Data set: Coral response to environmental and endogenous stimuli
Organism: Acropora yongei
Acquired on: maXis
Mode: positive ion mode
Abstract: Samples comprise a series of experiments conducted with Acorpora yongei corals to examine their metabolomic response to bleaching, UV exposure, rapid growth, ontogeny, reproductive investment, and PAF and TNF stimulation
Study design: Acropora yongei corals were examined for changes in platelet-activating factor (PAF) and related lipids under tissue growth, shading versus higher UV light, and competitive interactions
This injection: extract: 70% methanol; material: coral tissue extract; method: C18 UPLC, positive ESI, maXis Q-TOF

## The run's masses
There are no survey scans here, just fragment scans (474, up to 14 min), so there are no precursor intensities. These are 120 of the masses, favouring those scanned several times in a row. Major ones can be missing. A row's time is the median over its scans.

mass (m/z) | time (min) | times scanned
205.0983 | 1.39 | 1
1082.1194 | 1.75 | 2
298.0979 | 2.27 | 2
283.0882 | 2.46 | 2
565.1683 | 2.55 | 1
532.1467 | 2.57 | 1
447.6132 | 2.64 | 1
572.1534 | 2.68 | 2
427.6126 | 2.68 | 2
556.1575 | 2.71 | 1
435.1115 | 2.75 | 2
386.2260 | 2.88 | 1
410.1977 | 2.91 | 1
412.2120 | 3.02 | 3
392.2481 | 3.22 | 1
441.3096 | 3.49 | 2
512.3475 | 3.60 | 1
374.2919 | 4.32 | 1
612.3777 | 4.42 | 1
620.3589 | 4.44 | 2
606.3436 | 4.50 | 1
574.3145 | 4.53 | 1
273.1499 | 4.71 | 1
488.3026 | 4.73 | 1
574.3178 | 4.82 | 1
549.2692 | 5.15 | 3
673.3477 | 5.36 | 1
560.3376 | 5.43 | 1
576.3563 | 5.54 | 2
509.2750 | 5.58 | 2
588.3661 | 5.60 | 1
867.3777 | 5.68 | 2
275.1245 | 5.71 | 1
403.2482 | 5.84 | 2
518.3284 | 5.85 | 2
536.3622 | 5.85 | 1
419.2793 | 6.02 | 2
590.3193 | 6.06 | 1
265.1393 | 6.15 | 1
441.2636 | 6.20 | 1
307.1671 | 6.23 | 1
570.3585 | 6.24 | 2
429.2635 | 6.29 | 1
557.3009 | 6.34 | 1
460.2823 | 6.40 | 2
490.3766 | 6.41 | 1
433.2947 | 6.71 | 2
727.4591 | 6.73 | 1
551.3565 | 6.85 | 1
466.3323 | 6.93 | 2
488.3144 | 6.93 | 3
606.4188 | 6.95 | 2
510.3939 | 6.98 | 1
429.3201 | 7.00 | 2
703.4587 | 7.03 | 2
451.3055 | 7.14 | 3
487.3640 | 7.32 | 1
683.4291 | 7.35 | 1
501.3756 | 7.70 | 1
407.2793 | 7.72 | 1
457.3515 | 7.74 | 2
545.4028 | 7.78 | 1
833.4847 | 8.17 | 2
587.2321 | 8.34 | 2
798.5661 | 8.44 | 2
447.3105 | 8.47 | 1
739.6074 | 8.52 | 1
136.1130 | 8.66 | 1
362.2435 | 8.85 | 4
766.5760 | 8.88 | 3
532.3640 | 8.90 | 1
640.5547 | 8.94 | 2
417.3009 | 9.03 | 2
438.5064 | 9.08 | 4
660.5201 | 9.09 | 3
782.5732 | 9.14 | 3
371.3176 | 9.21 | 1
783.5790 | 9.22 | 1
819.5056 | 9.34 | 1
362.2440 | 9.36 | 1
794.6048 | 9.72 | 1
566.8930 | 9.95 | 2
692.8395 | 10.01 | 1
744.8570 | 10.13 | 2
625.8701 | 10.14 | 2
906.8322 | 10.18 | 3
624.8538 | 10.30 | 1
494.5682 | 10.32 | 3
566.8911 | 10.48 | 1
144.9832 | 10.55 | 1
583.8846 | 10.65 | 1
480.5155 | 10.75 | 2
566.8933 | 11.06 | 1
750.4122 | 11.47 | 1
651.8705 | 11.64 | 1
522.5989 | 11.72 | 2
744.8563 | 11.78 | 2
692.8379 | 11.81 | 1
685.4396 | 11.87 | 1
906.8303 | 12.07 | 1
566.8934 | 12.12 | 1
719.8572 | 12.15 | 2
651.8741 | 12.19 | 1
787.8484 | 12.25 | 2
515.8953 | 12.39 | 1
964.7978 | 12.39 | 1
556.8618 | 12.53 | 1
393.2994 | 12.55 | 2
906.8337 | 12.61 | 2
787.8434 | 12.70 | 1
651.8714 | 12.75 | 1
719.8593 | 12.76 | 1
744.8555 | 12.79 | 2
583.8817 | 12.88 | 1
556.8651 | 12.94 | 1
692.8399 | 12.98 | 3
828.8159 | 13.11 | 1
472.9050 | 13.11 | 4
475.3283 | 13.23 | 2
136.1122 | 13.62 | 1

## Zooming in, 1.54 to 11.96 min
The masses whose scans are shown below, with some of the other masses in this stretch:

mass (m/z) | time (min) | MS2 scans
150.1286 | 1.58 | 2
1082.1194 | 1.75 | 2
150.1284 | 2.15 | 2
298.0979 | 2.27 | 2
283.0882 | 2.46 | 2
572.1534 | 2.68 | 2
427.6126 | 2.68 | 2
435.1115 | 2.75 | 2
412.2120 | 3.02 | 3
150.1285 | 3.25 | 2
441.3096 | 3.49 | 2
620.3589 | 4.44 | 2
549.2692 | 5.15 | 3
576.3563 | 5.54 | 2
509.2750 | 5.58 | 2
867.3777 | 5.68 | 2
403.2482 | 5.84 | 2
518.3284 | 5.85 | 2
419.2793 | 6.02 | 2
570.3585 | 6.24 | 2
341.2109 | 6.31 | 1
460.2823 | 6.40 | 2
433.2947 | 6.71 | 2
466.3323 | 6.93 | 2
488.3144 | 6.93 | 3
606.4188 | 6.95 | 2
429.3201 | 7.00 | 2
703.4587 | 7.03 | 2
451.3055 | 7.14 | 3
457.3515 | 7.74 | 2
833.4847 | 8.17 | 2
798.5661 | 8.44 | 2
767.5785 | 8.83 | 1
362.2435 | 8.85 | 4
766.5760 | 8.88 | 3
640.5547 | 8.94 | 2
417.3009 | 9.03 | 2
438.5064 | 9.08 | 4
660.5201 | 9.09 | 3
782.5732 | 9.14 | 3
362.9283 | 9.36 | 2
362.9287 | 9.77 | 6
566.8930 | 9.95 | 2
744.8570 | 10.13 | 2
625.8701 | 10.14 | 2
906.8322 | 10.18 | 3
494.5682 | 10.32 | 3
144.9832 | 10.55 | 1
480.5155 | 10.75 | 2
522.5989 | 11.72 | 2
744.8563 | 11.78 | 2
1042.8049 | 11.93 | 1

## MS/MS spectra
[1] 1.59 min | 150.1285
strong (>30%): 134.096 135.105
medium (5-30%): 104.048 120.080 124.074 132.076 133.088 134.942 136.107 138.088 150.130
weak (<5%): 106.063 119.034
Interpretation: Tentative composition C10H16N+.
Peak formulas, by exact mass:
- 106.063 C7H8N+ (loss of C3H8)
- 120.080 C8H10N+ (loss of C2H6)
- 134.096 C9H12N+ (loss of CH4)

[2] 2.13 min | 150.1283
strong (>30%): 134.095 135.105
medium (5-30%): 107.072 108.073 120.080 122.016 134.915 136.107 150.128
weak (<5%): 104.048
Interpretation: Tentative composition C10H16N+.
Peak formulas, by exact mass:
- 120.080 C8H10N+ (loss of C2H6)
- 134.095 C9H12N+ (loss of CH4)
- 150.128 C10H16N+ (precursor)

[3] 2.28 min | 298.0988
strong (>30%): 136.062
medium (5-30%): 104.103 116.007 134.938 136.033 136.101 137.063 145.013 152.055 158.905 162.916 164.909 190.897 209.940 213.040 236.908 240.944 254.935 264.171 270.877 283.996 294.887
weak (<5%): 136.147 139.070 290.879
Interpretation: Ion C11H16N5O3S+, likely [M+H]+ of C11H15N5O3S; structure open. This scan alone may not settle the call.
Peak formulas, by exact mass:
- 136.062 C5H6N5+
- 152.055 C5H6N5O+
Chance of each structure for C11H15N5O3S [M+H]+:
- 0.11 5'-methylthioadenosine, CSCC1OC(n2cnc3c(N)ncnc32)C(O)C1O
- 0.04 CSC1C(O)C(CO)OC1n1cnc2c(N)ncnc21
- 0.04 CC1(n2cnc3c(N)ncnc32)OC(CO)C(O)C1S
- 0.81 not listed

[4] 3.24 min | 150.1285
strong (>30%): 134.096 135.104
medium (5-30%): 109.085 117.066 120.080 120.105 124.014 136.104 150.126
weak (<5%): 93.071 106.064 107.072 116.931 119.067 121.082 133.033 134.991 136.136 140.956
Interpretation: The ion is C10H16N+. This scan alone may not settle the call.
Peak formulas, by exact mass:
- 93.071 C7H9+ (loss of C3H7N)
- 106.064 C7H8N+ (loss of C3H8)
- 120.080 C8H10N+ (loss of C2H6)
- 134.096 C9H12N+ (loss of CH4)

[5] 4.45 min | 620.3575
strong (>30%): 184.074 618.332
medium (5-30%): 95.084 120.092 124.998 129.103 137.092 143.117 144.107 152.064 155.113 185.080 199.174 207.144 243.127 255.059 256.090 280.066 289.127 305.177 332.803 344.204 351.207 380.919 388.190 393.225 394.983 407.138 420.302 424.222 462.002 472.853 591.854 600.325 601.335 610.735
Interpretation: Tentative composition C30H55NO10P+.
Peak formulas, by exact mass:
- 95.084 C7H11+
- 289.127 C13H21O7+
- 344.204 C17H30NO6+
- 351.207 C20H32O3P+
- 388.190 C18H31NO6P+
- 393.225 C22H33O6+

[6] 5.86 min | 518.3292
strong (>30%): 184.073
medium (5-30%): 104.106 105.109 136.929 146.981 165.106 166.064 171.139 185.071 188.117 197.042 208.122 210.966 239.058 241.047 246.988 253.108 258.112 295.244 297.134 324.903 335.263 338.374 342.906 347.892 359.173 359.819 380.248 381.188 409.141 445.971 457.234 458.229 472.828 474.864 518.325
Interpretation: A weak lead: LPC 18:3, C26H48NO7P, [M+H]+.
Peak formulas, by exact mass:
- 104.106 C5H14NO+
- 171.139 C10H19O2+
- 184.073 C5H15NO4P+
- 518.325 C26H49NO7P+ (precursor)

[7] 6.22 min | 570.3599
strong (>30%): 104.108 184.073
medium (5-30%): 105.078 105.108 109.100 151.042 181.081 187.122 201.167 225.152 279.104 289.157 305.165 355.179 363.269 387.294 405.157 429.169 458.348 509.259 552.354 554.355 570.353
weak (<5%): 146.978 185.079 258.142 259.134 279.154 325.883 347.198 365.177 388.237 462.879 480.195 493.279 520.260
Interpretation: Ion C30H53NO7P+, likely [M+H]+ of C30H52NO7P; structure open. Class: Glycerophospholipids.
Peak formulas, by exact mass:
- 104.108 C5H14NO+
- 109.100 C8H13+
- 184.073 C5H15NO4P+
- 259.134 C16H19O3+
- 347.198 C17H32O5P+
- 570.353 C30H53NO7P+ (precursor)

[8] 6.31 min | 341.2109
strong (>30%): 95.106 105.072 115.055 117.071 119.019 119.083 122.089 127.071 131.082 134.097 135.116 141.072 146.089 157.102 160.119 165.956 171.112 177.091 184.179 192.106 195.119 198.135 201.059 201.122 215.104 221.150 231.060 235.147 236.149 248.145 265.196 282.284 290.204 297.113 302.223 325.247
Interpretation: Tentative composition C22H29O3+. Some main peaks are unassigned, so the spectrum may be mixed.

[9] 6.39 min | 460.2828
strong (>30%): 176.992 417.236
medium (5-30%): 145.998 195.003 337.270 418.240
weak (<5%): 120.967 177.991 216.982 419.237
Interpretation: A weak lead: LPE O-16:1, C21H44NO6P, [M+Na]+.
Peak formulas, by exact mass:
- 120.967 C2H2O4P+
- 176.992 C3H7NaO5P+
- 195.003 C3H9NaO6P+
- 337.270 C19H38NaO3+
- 417.236 C19H39NaO6P+ (loss of C2H5N)

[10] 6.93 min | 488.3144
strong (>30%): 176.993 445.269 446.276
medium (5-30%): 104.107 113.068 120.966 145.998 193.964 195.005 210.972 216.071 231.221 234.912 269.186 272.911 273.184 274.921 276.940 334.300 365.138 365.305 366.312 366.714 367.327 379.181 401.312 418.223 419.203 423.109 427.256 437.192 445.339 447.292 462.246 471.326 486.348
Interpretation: A weak lead: LPE O-18:1, C23H48NO6P, [M+Na]+.
Peak formulas, by exact mass:
- 104.107 C5H14NO+
- 145.998 C2H6NNaO3P+
- 269.186 C12H30O4P+
- 366.312 C19H45NO3P+
- 401.312 C21H47NaO3P+ (loss of C2HNO3)
- 427.256 C21H41NaO5P+ (loss of C2H7NO)
- 445.269 C21H43NaO6P+ (loss of C2H5N)
- 447.292 C23H44O6P+

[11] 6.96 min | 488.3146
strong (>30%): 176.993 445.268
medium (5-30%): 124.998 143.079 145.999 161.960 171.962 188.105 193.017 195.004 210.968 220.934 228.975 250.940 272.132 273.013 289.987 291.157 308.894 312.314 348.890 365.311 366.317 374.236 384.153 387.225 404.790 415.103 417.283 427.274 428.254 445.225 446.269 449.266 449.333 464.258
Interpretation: A weak lead: LPE O-18:1, C23H48NO6P, [M+Na]+. This scan alone may not settle the call.
Peak formulas, by exact mass:
- 366.317 C19H45NO3P+
- 428.254 C20H40NNaO5P+ (loss of C3H8O)
- 445.268 C21H43NaO6P+ (loss of C2H5N)

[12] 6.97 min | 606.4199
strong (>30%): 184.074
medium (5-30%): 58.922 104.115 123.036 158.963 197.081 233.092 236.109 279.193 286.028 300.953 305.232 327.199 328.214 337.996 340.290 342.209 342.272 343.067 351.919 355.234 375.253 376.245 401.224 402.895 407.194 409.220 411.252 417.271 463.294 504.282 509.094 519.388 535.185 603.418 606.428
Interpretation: A weak lead: PC 23:1, C31H60NO8P, [M+H]+. This scan alone may not settle the call.
Peak formulas, by exact mass:
- 197.081 C10H13O4+
- 233.092 C10H18O4P+
- 236.109 C16H14NO+
- 279.193 C17H27O3+
- 305.232 C16H33O5+
- 328.214 C17H30NO5+
- 411.252 C19H40O7P+

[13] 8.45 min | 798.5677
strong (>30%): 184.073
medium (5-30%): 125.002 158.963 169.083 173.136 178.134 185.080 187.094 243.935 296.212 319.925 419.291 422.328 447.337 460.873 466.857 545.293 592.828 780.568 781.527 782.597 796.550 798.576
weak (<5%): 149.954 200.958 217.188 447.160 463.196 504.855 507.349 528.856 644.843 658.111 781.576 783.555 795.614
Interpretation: Probably PC 36:4;O, C44H80NO9P, as [M+H]+.
Peak formulas, by exact mass:
- 184.073 C5H15NO4P+
- 185.080 C9H13O4+
- 187.094 C9H15O4+
- 422.328 C25H44NO4+
- 545.293 C27H46O9P+

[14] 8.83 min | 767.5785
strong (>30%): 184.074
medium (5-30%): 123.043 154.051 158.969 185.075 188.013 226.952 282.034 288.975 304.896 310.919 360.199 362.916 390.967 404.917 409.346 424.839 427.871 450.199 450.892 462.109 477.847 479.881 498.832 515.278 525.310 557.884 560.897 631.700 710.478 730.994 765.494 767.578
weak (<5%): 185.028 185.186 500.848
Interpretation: The ion is C44H81NO7P+. What was isolated is the M+1 isotope of that ion.

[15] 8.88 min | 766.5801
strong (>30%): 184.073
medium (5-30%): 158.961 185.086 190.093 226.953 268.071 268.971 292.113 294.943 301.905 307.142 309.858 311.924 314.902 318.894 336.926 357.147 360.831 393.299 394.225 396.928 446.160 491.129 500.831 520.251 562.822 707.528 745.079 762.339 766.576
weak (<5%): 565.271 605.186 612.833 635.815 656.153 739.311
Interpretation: Tentative composition C44H81NO7P+.
Peak formulas, by exact mass:
- 184.073 C5H15NO4P+
- 268.071 C12H15NO4P+
- 393.299 C24H41O4+
- 766.576 C44H81NO7P+ (precursor)

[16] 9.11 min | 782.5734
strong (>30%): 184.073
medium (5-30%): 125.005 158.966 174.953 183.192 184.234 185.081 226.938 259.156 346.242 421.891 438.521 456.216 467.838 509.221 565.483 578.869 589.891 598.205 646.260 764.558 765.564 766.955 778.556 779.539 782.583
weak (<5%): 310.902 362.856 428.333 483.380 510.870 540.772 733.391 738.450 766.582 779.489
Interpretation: Probably PC 36:4, C44H80NO8P, as [M+H]+.
Peak formulas, by exact mass:
- 185.081 C9H13O4+
- 456.216 C22H35NO7P+
- 565.483 C35H65O5+
- 764.558 C44H79NO7P+ (loss of H2O)

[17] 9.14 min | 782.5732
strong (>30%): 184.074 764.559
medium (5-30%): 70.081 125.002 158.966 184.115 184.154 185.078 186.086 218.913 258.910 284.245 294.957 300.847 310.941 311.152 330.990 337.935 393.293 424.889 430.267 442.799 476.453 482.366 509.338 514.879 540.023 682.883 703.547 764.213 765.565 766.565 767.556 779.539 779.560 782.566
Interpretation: Probably PC 36:4, C44H80NO8P, as [M+H]+.
Peak formulas, by exact mass:
- 509.338 C29H50O5P+
- 764.559 C44H79NO7P+ (loss of H2O)
- 782.566 C44H81NO8P+ (precursor)

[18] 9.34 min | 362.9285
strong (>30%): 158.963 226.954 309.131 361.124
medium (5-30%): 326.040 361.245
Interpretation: Reads as salt cluster ion. This scan alone may not settle the call.

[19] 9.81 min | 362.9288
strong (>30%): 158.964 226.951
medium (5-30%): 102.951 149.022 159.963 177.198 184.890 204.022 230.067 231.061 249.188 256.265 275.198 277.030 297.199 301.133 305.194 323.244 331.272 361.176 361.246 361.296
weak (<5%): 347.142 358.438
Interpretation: Reads as salt cluster ion. This scan alone may not settle the call.

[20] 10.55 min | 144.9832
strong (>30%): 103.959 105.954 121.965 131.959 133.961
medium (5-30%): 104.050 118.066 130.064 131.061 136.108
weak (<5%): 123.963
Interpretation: Reads as inorganic or metal-containing ion.

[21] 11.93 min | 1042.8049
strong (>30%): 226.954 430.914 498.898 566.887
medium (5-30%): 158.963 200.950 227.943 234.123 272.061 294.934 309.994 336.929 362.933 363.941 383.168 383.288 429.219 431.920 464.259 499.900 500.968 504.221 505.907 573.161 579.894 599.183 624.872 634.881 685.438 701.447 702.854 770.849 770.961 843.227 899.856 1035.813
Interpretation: Tentative composition C64H109NNaO8+. Another ion of the same compound would help confirm this. Some main peaks are unassigned, so the spectrum may be mixed.

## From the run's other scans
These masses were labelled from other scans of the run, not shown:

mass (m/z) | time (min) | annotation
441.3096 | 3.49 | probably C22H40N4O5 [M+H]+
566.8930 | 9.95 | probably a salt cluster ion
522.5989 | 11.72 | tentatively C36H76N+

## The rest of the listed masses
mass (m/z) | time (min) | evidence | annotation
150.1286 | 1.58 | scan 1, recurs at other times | tentatively C10H16N+ (perhaps background, or a peak's tail)
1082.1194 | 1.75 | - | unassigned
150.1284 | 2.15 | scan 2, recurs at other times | tentatively C10H16N+ (perhaps background, or a peak's tail)
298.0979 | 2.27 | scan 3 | probably C11H15N5O3S [M+H]+
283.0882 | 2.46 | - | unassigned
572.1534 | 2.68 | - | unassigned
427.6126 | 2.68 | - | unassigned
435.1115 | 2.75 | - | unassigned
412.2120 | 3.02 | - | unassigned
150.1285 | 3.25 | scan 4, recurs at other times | probably C10H16N+ (perhaps background, or a peak's tail)
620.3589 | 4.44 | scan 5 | tentatively C30H55NO10P+
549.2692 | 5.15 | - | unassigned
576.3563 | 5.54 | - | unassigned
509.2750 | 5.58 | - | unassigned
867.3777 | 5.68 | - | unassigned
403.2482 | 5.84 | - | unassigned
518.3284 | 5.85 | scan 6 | tentatively LPC 18:3, C26H48NO7P [M+H]+
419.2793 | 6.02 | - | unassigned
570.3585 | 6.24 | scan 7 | probably C30H52NO7P [M+H]+
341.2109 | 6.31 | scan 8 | tentatively C22H29O3+ (the spectrum may be mixed)
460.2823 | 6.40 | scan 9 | tentatively LPE O-16:1, C21H44NO6P [M+Na]+
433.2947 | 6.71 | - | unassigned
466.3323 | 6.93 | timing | probably [M+H]+ of the molecule that gives 488.3144 (tentatively LPE O-18:1)
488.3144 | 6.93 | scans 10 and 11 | tentatively LPE O-18:1, C23H48NO6P [M+Na]+
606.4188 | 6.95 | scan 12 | tentatively PC 23:1, C31H60NO8P [M+H]+
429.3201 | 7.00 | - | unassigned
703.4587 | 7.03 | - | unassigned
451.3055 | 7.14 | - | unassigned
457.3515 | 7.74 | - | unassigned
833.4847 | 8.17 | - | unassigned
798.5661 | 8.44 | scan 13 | likely PC 36:4;O, C44H80NO9P [M+H]+
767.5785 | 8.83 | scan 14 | perhaps an isotope peak of C44H81NO7P+
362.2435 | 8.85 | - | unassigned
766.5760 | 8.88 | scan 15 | tentatively C44H81NO7P+
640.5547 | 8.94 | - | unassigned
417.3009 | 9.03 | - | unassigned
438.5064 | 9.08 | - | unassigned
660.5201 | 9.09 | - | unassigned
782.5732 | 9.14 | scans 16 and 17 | likely PC 36:4, C44H80NO8P [M+H]+
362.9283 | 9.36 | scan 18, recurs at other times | probably a salt cluster ion (perhaps background, or a peak's tail)
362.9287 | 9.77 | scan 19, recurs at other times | probably a salt cluster ion (perhaps background, or a peak's tail)
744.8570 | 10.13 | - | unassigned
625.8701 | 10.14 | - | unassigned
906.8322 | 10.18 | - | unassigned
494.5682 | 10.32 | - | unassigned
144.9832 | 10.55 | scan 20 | probably an inorganic or metal-containing ion
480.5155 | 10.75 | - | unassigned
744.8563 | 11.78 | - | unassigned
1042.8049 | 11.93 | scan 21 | tentatively C64H109NNaO8+ (the spectrum may be mixed)

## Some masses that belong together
- At 6.93 min, 2 masses probably come from one molecule, tentatively LPE O-18:1 (C23H48NO6P): 488.3144 [M+Na]+ and 466.3323 [M+H]+.